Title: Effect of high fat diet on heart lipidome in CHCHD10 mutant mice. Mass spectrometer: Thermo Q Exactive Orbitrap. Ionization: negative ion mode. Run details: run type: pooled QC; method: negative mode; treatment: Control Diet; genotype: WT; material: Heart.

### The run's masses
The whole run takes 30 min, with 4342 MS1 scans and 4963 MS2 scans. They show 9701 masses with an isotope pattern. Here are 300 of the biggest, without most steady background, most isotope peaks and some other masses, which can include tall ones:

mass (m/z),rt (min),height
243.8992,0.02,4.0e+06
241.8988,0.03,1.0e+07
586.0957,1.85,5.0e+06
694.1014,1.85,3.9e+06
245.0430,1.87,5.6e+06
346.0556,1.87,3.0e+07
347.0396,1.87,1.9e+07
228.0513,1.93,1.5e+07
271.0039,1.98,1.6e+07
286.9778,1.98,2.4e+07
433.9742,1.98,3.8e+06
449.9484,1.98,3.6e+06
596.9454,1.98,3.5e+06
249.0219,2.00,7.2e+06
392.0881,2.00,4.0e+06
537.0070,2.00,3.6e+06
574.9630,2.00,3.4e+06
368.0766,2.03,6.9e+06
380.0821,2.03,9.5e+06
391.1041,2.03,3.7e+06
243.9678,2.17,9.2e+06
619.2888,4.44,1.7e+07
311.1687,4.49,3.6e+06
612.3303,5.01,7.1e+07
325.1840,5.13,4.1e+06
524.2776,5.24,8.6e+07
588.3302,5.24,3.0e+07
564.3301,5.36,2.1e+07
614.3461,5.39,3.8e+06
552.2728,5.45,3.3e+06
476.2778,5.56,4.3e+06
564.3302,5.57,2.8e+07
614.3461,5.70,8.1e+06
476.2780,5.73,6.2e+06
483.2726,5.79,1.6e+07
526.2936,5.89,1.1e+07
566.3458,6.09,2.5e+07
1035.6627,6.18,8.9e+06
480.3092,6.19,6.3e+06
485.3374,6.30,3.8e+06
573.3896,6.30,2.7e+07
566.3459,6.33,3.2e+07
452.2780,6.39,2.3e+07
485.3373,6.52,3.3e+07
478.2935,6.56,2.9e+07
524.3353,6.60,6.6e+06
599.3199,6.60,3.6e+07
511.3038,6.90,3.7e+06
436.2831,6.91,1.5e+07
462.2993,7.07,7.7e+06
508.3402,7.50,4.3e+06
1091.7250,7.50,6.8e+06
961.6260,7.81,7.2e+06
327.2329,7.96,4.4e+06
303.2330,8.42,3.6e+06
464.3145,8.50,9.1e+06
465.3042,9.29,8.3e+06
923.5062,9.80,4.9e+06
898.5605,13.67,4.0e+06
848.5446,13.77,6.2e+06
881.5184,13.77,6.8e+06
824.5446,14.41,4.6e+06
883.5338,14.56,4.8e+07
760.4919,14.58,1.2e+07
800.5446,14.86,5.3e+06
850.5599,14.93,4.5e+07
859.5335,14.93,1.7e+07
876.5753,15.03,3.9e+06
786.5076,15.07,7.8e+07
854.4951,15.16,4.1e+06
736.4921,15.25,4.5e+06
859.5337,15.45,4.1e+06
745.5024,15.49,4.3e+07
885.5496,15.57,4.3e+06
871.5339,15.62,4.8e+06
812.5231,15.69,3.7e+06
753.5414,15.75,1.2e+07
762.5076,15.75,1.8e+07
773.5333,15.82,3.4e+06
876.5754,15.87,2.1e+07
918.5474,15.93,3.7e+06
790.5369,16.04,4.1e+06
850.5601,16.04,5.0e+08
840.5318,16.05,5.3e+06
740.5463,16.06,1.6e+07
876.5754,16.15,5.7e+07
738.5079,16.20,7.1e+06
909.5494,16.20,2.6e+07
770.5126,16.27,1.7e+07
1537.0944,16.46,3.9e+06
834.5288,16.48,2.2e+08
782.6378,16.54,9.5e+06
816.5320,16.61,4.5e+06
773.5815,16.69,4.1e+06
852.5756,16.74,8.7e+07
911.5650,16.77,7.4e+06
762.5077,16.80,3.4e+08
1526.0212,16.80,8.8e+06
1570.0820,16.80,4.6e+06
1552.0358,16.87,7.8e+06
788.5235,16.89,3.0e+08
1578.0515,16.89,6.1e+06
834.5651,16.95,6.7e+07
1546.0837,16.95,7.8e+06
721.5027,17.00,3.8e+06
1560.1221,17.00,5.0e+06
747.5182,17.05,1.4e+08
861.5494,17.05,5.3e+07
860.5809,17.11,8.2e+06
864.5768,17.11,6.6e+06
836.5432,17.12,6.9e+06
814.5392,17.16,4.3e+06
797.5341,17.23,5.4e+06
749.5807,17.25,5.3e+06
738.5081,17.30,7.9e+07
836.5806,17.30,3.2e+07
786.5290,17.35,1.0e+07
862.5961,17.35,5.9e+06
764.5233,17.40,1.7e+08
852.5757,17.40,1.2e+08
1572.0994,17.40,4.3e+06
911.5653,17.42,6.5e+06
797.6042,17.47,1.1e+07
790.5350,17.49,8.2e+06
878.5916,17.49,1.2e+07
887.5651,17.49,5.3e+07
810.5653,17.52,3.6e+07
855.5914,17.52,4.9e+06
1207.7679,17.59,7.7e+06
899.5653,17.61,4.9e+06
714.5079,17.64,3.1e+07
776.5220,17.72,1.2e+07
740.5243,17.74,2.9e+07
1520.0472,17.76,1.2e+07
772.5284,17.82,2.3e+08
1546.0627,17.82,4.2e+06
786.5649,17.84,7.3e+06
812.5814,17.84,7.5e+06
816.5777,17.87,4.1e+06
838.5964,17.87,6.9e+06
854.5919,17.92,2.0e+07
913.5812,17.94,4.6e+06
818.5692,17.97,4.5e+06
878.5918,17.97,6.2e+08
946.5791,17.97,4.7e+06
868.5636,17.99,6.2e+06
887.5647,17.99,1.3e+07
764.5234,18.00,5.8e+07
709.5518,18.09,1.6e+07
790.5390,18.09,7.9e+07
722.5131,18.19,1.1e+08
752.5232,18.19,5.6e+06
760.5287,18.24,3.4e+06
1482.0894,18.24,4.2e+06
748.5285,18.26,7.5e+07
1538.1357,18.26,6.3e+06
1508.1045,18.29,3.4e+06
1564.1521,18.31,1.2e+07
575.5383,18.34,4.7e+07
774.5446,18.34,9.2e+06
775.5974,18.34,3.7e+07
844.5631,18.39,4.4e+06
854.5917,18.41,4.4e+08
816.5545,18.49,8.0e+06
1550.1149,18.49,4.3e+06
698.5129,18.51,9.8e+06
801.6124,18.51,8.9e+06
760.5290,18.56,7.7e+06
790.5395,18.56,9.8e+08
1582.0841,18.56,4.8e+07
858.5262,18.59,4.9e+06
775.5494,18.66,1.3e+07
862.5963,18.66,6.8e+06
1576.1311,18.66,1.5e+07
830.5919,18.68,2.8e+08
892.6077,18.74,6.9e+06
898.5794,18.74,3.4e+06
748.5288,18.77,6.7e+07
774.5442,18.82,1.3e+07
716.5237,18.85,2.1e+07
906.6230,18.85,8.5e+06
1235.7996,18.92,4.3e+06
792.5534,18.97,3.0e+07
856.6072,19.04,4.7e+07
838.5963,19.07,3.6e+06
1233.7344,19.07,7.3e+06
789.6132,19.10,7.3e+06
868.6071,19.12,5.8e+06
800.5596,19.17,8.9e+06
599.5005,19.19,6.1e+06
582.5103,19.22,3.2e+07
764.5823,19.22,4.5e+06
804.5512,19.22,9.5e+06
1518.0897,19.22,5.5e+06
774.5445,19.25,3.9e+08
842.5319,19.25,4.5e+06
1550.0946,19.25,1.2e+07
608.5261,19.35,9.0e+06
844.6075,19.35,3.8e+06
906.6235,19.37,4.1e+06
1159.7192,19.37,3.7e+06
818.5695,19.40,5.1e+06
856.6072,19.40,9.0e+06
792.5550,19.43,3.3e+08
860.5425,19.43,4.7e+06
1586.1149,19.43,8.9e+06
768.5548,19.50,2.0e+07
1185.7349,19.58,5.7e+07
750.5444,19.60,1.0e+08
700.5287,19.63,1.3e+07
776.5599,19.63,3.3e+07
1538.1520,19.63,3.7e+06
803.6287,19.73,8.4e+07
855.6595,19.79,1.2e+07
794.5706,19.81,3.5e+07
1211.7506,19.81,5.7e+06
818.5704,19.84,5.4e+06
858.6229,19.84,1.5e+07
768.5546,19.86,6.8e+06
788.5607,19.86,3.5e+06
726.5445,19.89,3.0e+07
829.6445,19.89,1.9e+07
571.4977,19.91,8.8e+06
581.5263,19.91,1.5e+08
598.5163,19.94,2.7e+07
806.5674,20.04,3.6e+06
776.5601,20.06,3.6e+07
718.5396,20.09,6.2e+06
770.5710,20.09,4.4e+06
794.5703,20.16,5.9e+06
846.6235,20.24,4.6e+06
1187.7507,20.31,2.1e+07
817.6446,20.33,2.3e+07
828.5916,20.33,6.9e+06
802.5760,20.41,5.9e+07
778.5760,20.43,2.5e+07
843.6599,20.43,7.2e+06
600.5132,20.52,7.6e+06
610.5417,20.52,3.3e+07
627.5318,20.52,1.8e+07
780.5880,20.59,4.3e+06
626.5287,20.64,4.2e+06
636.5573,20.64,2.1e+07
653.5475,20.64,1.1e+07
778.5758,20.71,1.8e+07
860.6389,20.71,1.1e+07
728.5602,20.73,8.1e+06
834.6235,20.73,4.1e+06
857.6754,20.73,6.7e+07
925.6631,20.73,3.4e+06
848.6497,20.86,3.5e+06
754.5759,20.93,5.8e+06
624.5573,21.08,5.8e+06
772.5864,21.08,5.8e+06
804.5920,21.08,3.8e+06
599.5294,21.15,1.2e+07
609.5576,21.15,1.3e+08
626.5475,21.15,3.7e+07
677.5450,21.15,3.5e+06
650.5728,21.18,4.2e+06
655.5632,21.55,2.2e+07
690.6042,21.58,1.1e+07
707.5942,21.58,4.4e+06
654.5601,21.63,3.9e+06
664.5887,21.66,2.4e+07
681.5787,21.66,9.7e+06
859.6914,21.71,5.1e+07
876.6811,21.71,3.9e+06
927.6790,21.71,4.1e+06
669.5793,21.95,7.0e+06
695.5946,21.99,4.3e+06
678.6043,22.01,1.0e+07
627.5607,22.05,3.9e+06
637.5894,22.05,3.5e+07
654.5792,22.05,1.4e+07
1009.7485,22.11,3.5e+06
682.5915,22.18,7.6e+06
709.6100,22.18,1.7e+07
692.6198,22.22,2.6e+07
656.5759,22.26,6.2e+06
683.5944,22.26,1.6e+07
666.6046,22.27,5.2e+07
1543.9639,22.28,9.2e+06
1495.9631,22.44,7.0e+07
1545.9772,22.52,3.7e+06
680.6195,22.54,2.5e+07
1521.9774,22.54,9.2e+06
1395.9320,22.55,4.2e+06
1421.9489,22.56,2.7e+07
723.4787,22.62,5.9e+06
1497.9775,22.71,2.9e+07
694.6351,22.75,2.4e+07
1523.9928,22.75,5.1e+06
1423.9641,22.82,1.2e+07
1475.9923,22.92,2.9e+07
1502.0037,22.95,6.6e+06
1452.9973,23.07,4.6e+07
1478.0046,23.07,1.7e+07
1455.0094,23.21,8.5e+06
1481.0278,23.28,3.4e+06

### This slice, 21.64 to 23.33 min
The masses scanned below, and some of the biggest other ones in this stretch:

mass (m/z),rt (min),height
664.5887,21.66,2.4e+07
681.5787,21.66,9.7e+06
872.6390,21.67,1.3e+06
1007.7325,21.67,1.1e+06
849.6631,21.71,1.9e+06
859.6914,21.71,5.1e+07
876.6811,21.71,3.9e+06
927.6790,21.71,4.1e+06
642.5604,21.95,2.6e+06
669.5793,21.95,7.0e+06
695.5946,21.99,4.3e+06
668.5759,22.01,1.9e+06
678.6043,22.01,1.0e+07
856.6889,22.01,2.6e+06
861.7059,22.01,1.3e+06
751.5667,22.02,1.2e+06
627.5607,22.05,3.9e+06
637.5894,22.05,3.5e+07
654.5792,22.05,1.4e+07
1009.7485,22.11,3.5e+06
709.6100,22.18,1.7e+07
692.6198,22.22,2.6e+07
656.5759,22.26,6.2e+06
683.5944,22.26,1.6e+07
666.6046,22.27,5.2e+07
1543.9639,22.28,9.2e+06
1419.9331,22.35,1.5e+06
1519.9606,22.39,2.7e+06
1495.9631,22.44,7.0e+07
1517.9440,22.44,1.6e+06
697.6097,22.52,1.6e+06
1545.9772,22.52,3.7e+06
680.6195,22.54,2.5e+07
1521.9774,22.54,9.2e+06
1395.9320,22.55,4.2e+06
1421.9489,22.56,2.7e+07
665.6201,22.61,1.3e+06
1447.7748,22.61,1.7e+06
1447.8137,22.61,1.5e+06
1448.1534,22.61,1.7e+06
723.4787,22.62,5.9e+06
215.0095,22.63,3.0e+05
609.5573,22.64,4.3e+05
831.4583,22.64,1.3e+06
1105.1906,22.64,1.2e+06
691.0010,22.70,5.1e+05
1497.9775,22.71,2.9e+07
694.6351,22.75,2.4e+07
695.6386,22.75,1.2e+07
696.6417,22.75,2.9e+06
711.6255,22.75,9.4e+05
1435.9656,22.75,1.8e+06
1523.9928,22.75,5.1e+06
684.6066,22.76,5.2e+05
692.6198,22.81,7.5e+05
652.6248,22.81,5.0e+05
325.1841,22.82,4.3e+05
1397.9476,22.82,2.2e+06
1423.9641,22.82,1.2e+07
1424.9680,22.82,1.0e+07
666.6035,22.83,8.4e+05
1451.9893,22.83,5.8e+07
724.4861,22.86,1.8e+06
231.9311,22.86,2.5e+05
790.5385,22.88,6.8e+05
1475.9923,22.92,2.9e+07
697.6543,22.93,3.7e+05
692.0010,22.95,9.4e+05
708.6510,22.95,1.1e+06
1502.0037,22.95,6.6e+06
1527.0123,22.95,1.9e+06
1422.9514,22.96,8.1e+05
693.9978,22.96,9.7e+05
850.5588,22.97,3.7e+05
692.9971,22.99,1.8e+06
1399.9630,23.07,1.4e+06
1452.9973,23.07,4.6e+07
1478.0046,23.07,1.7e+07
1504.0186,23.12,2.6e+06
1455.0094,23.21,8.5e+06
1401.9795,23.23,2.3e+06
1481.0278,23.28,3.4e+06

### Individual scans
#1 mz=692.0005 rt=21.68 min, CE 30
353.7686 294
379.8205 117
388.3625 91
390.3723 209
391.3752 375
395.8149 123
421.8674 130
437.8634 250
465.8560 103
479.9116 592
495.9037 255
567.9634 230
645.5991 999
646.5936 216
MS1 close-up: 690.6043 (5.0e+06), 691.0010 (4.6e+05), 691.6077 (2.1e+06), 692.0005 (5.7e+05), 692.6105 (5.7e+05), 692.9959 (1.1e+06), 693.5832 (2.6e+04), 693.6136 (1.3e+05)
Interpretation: Reads as inorganic or metal-containing ion. A better scan would help confirm this. (p = 0.78) The spectrum may be mixed.

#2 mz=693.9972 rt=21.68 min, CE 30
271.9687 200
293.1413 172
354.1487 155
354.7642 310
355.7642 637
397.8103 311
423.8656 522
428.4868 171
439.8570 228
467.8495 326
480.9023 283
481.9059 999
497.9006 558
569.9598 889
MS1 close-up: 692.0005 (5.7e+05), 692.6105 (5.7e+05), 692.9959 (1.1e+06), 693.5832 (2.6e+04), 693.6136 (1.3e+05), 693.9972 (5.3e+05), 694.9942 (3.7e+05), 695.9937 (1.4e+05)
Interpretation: Reads as inorganic or metal-containing ion. (p = 0.80)

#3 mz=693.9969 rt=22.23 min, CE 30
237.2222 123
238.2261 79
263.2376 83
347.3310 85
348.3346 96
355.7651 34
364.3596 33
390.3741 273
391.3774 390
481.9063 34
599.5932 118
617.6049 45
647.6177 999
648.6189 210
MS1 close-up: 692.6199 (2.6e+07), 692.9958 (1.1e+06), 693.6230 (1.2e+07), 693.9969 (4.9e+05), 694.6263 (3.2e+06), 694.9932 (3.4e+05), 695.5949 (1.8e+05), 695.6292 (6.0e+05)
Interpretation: Reads as inorganic or metal-containing ion. A better scan would help confirm this. (p = 0.78) The spectrum may be mixed.

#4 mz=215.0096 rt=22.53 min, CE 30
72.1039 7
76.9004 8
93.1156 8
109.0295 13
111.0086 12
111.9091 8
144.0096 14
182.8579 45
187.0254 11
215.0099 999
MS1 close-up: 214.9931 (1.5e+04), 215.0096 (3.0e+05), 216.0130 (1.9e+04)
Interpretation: Ion formula probably C10H3N2O4-. A better scan would help confirm this.

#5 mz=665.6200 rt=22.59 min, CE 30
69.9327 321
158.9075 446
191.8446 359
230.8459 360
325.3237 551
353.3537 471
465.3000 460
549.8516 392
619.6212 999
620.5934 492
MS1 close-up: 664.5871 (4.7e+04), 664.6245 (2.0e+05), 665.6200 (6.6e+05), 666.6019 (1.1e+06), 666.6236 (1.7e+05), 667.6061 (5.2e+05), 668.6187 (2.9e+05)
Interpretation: Ion formula probably C41H81N2O4-.

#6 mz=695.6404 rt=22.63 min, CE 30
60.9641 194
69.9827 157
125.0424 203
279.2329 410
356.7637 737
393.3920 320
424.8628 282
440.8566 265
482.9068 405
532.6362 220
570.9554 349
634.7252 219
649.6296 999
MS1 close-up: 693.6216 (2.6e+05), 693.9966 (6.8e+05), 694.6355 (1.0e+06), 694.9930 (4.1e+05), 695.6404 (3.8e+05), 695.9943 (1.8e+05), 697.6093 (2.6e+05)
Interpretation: Reads as inorganic or metal-containing ion. (p = 0.80) The spectrum may be mixed.

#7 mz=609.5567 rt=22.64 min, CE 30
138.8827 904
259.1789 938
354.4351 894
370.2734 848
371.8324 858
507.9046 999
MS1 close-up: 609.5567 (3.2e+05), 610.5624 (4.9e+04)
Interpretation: Ion formula probably C37H73N2O4-. A better scan would help confirm this. Much of the strong signal is not assigned to this ion.

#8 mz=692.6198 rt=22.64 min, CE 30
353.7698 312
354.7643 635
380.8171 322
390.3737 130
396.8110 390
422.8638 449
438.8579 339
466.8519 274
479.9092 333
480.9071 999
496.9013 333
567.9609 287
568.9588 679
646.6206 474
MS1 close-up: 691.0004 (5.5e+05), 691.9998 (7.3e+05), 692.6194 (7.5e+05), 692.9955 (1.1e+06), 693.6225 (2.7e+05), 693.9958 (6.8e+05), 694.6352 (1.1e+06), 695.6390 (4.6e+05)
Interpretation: Ion formula C43H82NO5-; adduct and structure open. Much of the strong signal is not assigned to this ion. The spectrum may be mixed.

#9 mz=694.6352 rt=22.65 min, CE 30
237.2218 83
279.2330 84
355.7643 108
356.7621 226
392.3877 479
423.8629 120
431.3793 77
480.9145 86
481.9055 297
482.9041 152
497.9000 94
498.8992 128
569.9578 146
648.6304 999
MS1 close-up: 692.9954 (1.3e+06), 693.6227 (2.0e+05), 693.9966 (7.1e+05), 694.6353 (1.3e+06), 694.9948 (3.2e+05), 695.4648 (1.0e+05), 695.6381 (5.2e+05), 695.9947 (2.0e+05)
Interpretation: Ion formula C43H84NO5-; adduct and structure open.

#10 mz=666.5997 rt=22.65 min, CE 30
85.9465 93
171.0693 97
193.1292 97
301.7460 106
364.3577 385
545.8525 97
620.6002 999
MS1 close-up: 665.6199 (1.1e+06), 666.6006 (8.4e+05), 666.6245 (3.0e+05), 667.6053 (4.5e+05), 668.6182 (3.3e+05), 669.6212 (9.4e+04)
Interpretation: Reads as inorganic or metal-containing ion. (p = 0.65)

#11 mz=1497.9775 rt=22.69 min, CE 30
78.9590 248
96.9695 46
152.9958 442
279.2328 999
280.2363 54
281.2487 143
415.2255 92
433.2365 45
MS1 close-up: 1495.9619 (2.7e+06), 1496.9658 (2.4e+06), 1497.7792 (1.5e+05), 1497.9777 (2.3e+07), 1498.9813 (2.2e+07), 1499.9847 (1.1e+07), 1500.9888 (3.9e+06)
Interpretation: Ion formula probably C85H141O17P2-. The selected precursor is its M+2 isotope peak. (p = 0.52)

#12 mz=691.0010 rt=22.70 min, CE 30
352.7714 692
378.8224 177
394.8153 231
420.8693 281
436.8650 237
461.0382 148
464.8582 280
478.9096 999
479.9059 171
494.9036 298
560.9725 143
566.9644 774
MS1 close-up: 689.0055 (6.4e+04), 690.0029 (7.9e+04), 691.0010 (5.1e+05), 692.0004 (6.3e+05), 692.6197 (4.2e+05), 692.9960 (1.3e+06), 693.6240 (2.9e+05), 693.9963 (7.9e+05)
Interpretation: Reads as inorganic or metal-containing ion. (p = 0.80)

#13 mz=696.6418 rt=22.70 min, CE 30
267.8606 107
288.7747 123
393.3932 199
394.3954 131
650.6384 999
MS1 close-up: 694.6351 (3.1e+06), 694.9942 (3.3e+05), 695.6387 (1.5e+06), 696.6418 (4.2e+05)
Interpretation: Ion formula probably C43H84NO5-. The selected precursor is its M+2 isotope peak.

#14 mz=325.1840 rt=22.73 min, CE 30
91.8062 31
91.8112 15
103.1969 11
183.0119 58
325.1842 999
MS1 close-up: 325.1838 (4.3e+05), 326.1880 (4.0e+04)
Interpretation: Ion formula probably C18H29O3S-. A better scan would help confirm this. (p = 0.70).
Peak formulas, by exact mass: 183.0119 C8H7O3S-; 325.1842 C18H29O3S- precursor
Candidates for C18H30O3S [M-H]-, with the chance of each: 0.22 Dodecylbenzenesulfonic acid, CCCCCCCCCCCCc1ccc(S(=O)(=O)O)cc1; 0.07 4-dodecan-3-ylbenzenesulfonic acid, CCCCCCCCCC(CC)c1ccc(S(=O)(=O)O)cc1; 0.03 2-dodecylbenzenesulfonic acid, CCCCCCCCCCCCc1ccccc1S(=O)(=O)O; 0.68 none of these

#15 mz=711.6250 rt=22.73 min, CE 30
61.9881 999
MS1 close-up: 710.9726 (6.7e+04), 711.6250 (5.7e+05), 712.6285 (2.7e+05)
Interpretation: Elutes with scan 9, and together they fit one molecule, C42H83NO3, as [M+HCOO]- there and [M+NO3]- here. Going by this scan only: Candidate ion formulas, none certain: C42H83N2O6-, score 0.64. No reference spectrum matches.

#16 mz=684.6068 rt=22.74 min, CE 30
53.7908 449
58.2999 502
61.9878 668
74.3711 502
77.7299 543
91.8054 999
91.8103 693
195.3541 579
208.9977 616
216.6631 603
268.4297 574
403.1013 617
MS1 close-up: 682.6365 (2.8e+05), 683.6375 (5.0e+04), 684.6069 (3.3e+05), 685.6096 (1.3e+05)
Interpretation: Elutes with scan 9, and the two masses fit one molecule, C42H83NO3, as [M+HCOO]- there and [M+Cl]- here. That would make the ion C42H83ClNO3-.

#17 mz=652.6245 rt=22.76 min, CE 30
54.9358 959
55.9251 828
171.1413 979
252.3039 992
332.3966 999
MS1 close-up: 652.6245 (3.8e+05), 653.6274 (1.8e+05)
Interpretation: Ion formula probably C41H82NO4-. Much of the strong signal is not assigned to this ion.

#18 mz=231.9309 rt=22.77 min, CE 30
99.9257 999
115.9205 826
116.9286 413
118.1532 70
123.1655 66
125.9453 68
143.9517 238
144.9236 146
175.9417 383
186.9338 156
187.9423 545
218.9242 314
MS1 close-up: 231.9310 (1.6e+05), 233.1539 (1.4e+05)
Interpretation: Reads as inorganic or metal-containing ion. (p = 0.80)

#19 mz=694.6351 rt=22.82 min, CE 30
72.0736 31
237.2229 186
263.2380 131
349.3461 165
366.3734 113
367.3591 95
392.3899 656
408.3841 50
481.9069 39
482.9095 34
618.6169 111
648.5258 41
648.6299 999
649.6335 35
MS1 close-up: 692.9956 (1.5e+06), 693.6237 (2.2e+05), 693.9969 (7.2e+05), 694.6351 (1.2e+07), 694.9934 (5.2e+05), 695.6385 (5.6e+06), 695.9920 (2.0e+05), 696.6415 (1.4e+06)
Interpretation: Ion formula C43H84NO5-; adduct and structure open. (p = 1.00).
Peak formulas, by exact mass: 237.2229 C16H29O-; 263.2380 C18H31O-; 366.3734 C24H48NO-; 367.3591 C24H47O2-; 392.3899 C26H50NO-; 408.3841 C26H50NO2-; 648.6299 C42H82NO3-

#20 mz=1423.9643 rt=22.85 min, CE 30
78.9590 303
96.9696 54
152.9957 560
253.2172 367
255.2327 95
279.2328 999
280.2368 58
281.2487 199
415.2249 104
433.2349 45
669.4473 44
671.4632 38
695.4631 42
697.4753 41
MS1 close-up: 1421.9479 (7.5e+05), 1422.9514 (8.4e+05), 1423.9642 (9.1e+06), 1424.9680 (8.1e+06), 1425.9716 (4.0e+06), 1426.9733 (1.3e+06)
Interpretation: Likely formula C79H142O17P2 ([M-H]-, ion C79H141O17P2-). (p = 0.82). Likely class: Glycerophospholipids.
Peak formulas, by exact mass: 78.9590 O3P-; 96.9696 H2O4P-; 152.9957 C3H6O5P-; 253.2172 C16H29O2-; 255.2327 C16H31O2-; 279.2328 C18H31O2-; 281.2487 C18H33O2-; 415.2249 C21H36O6P-; 433.2349 C21H38O7P-

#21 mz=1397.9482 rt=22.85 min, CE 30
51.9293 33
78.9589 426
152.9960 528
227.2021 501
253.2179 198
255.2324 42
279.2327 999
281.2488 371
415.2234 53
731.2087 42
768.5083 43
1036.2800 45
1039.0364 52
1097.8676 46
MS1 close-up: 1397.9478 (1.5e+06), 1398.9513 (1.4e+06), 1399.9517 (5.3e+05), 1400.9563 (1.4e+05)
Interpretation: A weak lead: CL 68:5, C77H140O17P2, [M-H]-. (p = 0.53).
Peak formulas, by exact mass: 78.9589 O3P-; 152.9960 C3H6O5P-; 227.2021 C14H27O2-; 253.2179 C16H29O2-; 255.2324 C16H31O2-; 279.2327 C18H31O2-; 281.2488 C18H33O2-

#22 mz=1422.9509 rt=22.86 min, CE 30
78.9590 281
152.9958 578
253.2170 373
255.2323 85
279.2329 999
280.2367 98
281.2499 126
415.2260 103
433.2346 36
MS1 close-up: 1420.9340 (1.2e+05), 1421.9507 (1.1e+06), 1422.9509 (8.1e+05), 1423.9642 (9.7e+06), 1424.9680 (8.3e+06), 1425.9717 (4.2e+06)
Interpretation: Ion formula probably C79H139O17P2-. (p = 0.79) Likely class: Glycerophospholipids. The selected precursor is its M+1 isotope peak.

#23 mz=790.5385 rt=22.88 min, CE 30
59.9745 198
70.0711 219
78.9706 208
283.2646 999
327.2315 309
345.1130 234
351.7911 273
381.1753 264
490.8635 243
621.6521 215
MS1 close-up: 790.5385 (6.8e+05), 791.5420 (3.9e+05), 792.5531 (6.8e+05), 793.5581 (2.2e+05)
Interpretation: Ion formula probably C45H77NO8P-.

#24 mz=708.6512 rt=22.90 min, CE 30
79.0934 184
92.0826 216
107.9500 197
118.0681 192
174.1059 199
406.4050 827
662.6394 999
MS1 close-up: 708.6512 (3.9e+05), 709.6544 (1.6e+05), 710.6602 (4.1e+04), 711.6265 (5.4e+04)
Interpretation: Ion formula probably C44H86NO5-.

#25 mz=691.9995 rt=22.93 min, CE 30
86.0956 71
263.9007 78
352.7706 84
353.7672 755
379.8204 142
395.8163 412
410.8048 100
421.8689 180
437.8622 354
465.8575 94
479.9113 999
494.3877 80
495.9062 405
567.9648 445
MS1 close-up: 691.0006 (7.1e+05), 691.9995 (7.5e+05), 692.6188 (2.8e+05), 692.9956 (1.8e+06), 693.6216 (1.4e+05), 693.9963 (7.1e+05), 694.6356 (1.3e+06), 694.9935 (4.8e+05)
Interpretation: Reads as inorganic or metal-containing ion. (p = 0.80)

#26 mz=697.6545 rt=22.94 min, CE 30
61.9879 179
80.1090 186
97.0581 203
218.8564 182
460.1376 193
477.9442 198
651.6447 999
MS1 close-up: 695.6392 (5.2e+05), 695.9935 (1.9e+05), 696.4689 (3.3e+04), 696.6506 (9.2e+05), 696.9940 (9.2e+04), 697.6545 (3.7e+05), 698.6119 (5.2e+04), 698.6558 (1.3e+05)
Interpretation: Reads as inorganic or metal-containing ion. (p = 0.65)

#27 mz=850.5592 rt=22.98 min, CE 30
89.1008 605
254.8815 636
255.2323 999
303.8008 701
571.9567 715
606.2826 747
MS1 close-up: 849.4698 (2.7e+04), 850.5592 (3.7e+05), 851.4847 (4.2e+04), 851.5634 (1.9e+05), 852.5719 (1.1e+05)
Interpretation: A weak lead: PC 38:6, C46H80NO8P, [M+HCOO]-. Much of the strong signal is not assigned to this ion.

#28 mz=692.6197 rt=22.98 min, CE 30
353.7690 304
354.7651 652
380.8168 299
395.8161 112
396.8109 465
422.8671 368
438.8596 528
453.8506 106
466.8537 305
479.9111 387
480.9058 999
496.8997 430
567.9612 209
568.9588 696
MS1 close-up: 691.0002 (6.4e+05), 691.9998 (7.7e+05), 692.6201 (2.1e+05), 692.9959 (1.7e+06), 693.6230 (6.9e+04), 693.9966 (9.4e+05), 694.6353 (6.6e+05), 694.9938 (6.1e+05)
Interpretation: Ion formula C43H82NO5-; adduct and structure open. Much of the strong signal is not assigned to this ion. The spectrum may be mixed.

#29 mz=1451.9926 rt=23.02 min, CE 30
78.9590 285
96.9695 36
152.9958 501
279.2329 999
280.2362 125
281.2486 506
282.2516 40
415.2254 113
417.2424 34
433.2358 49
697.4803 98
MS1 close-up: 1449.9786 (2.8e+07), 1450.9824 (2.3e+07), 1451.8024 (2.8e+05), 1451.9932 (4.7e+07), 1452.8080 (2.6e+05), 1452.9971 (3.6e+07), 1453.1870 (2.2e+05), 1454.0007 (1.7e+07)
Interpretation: Ion formula probably C81H145O17P2-. (p = 0.66).
Peak formulas, by exact mass: 78.9590 O3P-; 152.9958 C3H6O5P-; 279.2329 C18H31O2-; 281.2486 C18H33O2-; 415.2254 C21H36O6P-; 433.2358 C21H38O7P-

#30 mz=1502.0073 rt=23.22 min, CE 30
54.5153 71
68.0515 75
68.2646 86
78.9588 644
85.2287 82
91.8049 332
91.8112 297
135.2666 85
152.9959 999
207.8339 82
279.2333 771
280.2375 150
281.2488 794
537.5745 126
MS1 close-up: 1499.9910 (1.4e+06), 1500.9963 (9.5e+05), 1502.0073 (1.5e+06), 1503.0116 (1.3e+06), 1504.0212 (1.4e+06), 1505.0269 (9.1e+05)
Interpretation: Ion formula probably C85H147O17P2-. (p = 0.55).
Peak formulas, by exact mass: 78.9588 O3P-; 152.9959 C3H6O5P-; 279.2333 C18H31O2-; 281.2488 C18H33O2-

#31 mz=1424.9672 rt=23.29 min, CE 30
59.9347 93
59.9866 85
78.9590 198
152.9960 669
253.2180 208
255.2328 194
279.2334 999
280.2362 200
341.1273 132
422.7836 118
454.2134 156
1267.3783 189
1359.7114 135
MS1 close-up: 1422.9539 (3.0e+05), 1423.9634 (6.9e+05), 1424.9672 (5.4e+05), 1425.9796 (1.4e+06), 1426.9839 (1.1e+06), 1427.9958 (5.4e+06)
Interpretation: Likely formula C79H142O17P2 ([M-H]-, ion C79H141O17P2-). The selected precursor is its M+1 isotope peak. (p = 0.77)

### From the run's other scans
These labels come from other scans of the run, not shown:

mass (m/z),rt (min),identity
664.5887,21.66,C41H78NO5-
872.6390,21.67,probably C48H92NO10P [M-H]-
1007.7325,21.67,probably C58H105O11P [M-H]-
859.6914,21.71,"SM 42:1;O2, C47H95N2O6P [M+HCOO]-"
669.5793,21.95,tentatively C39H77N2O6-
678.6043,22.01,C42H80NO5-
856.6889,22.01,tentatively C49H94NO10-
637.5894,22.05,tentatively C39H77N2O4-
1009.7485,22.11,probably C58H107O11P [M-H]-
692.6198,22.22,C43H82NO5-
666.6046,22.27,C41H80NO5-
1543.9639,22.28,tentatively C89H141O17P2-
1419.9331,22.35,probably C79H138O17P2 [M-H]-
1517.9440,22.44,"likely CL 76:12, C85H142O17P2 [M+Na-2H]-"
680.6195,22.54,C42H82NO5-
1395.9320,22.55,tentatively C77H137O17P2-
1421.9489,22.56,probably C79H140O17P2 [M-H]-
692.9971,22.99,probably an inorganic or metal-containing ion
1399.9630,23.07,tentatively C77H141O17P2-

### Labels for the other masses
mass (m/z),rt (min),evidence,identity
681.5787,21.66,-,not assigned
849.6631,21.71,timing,probably [M+Cl]- of the molecule that gives 859.6914 (SM 42:1;O2)
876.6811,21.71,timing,probably [M+NO3]- of the molecule that gives 859.6914 (SM 42:1;O2)
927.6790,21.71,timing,probably [M+HCOO+HCOONa]- of the molecule that gives 859.6914 (SM 42:1;O2)
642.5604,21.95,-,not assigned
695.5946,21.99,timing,probably [M+NO3]- of the molecule that gives 678.6043 (C41H79NO3)
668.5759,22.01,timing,probably [M+Cl]- of the molecule that gives 678.6043 (C41H79NO3)
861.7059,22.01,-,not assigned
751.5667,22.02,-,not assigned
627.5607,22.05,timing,probably [M+Cl]- of the molecule that gives 637.5894 (tentatively C38H76N2O2)
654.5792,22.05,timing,probably [M+NO3]- of the molecule that gives 637.5894 (tentatively C38H76N2O2)
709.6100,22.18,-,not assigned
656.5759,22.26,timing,probably [M+Cl]- of the molecule that gives 666.6046 (C40H79NO3)
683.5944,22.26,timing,probably [M+NO3]- of the molecule that gives 666.6046 (C40H79NO3)
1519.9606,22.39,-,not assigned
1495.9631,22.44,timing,probably [M-H]- of the molecule that gives 1517.9440 (likely CL 76:12)
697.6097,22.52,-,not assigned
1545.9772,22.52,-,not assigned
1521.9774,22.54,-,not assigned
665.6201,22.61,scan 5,tentatively C41H81N2O4-
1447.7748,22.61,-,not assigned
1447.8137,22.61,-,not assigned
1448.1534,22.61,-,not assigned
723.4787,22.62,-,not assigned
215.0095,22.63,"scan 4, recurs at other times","tentatively C10H3N2O4- (perhaps background, or a peak's tail)"
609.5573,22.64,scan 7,tentatively C37H73N2O4- (the spectrum may be mixed)
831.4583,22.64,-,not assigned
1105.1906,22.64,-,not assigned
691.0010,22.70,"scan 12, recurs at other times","probably an inorganic or metal-containing ion (perhaps background, or a peak's tail)"
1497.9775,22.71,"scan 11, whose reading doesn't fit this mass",not assigned
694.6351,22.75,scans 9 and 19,"probably C43H84NO5-, which with 684.6066 and 711.6255 fits [M+HCOO]- of C42H83NO3"
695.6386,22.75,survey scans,probably an isotope peak of 694.6351
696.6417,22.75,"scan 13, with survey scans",probably an isotope peak of 694.6351
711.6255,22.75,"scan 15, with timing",probably [M+NO3]- of the molecule that gives 694.6351 (C42H83NO3)
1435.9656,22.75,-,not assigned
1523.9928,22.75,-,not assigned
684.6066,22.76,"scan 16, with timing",probably [M+Cl]- of the molecule that gives 694.6351 (C42H83NO3)
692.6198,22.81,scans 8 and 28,probably C43H82NO5- (the spectrum may be mixed)
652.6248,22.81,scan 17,tentatively C41H82NO4- (the spectrum may be mixed)
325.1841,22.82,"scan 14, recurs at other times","tentatively C18H29O3S- (perhaps background, or a peak's tail)"
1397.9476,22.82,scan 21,"tentatively CL 68:5, C77H140O17P2 [M-H]-"
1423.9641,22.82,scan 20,probably C79H142O17P2 [M-H]-
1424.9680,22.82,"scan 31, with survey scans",probably an isotope peak of 1423.9641
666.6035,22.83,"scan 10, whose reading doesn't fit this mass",not assigned
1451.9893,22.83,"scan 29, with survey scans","probably an isotope peak of 1449.9786, and not the ion that its scan alone suggests"
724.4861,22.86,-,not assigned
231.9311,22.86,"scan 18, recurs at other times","probably an inorganic or metal-containing ion (perhaps background, or a peak's tail)"
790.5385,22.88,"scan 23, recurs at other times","tentatively C45H77NO8P- (perhaps background, or a peak's tail)"
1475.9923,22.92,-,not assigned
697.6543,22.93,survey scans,probably an isotope peak of 696.6506
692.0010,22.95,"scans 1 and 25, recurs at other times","probably an inorganic or metal-containing ion (perhaps background, or a peak's tail)"
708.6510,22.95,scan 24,tentatively C44H86NO5-
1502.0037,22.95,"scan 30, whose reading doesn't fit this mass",not assigned
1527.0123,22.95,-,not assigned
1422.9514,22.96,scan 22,perhaps an isotope peak of C79H139O17P2-
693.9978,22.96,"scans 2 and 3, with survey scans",probably an isotope peak of 692.0010
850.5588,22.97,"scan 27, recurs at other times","tentatively PC 38:6, C46H80NO8P [M+HCOO]- (the spectrum may be mixed) (perhaps background, or a peak's tail)"
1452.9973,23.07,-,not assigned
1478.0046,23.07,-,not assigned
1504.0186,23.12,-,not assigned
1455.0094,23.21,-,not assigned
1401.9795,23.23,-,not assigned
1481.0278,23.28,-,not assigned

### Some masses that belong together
- At 21.71 min, 4 masses probably come from one molecule, SM 42:1;O2 (C47H95N2O6P): 859.6914 [M+HCOO]-, 849.6631 [M+Cl]-, 876.6811 [M+NO3]- and 927.6790 [M+HCOO+HCOONa]-.
- At 22.01 min, 3 masses probably come from one molecule, C41H79NO3: 678.6043 [M+HCOO]-, 668.5759 [M+Cl]- and 695.5946 [M+NO3]-.
- At 22.05 min, 3 masses probably come from one molecule, C38H76N2O2: 637.5894 [M+HCOO]-, 627.5607 [M+Cl]- and 654.5792 [M+NO3]-.
- At 22.27 min, 3 masses probably come from one molecule, C40H79NO3: 666.6046 [M+HCOO]-, 656.5759 [M+Cl]- and 683.5944 [M+NO3]-.
- At 22.44 min, 2 masses probably come from one molecule, likely CL 76:12 (C85H142O17P2): 1517.9440 [M+Na-2H]- and 1495.9631 [M-H]-.
- At 22.75 min, 3 masses probably come from one molecule, C42H83NO3: 694.6351 [M+HCOO]-, 684.6066 [M+Cl]- and 711.6255 [M+NO3]-.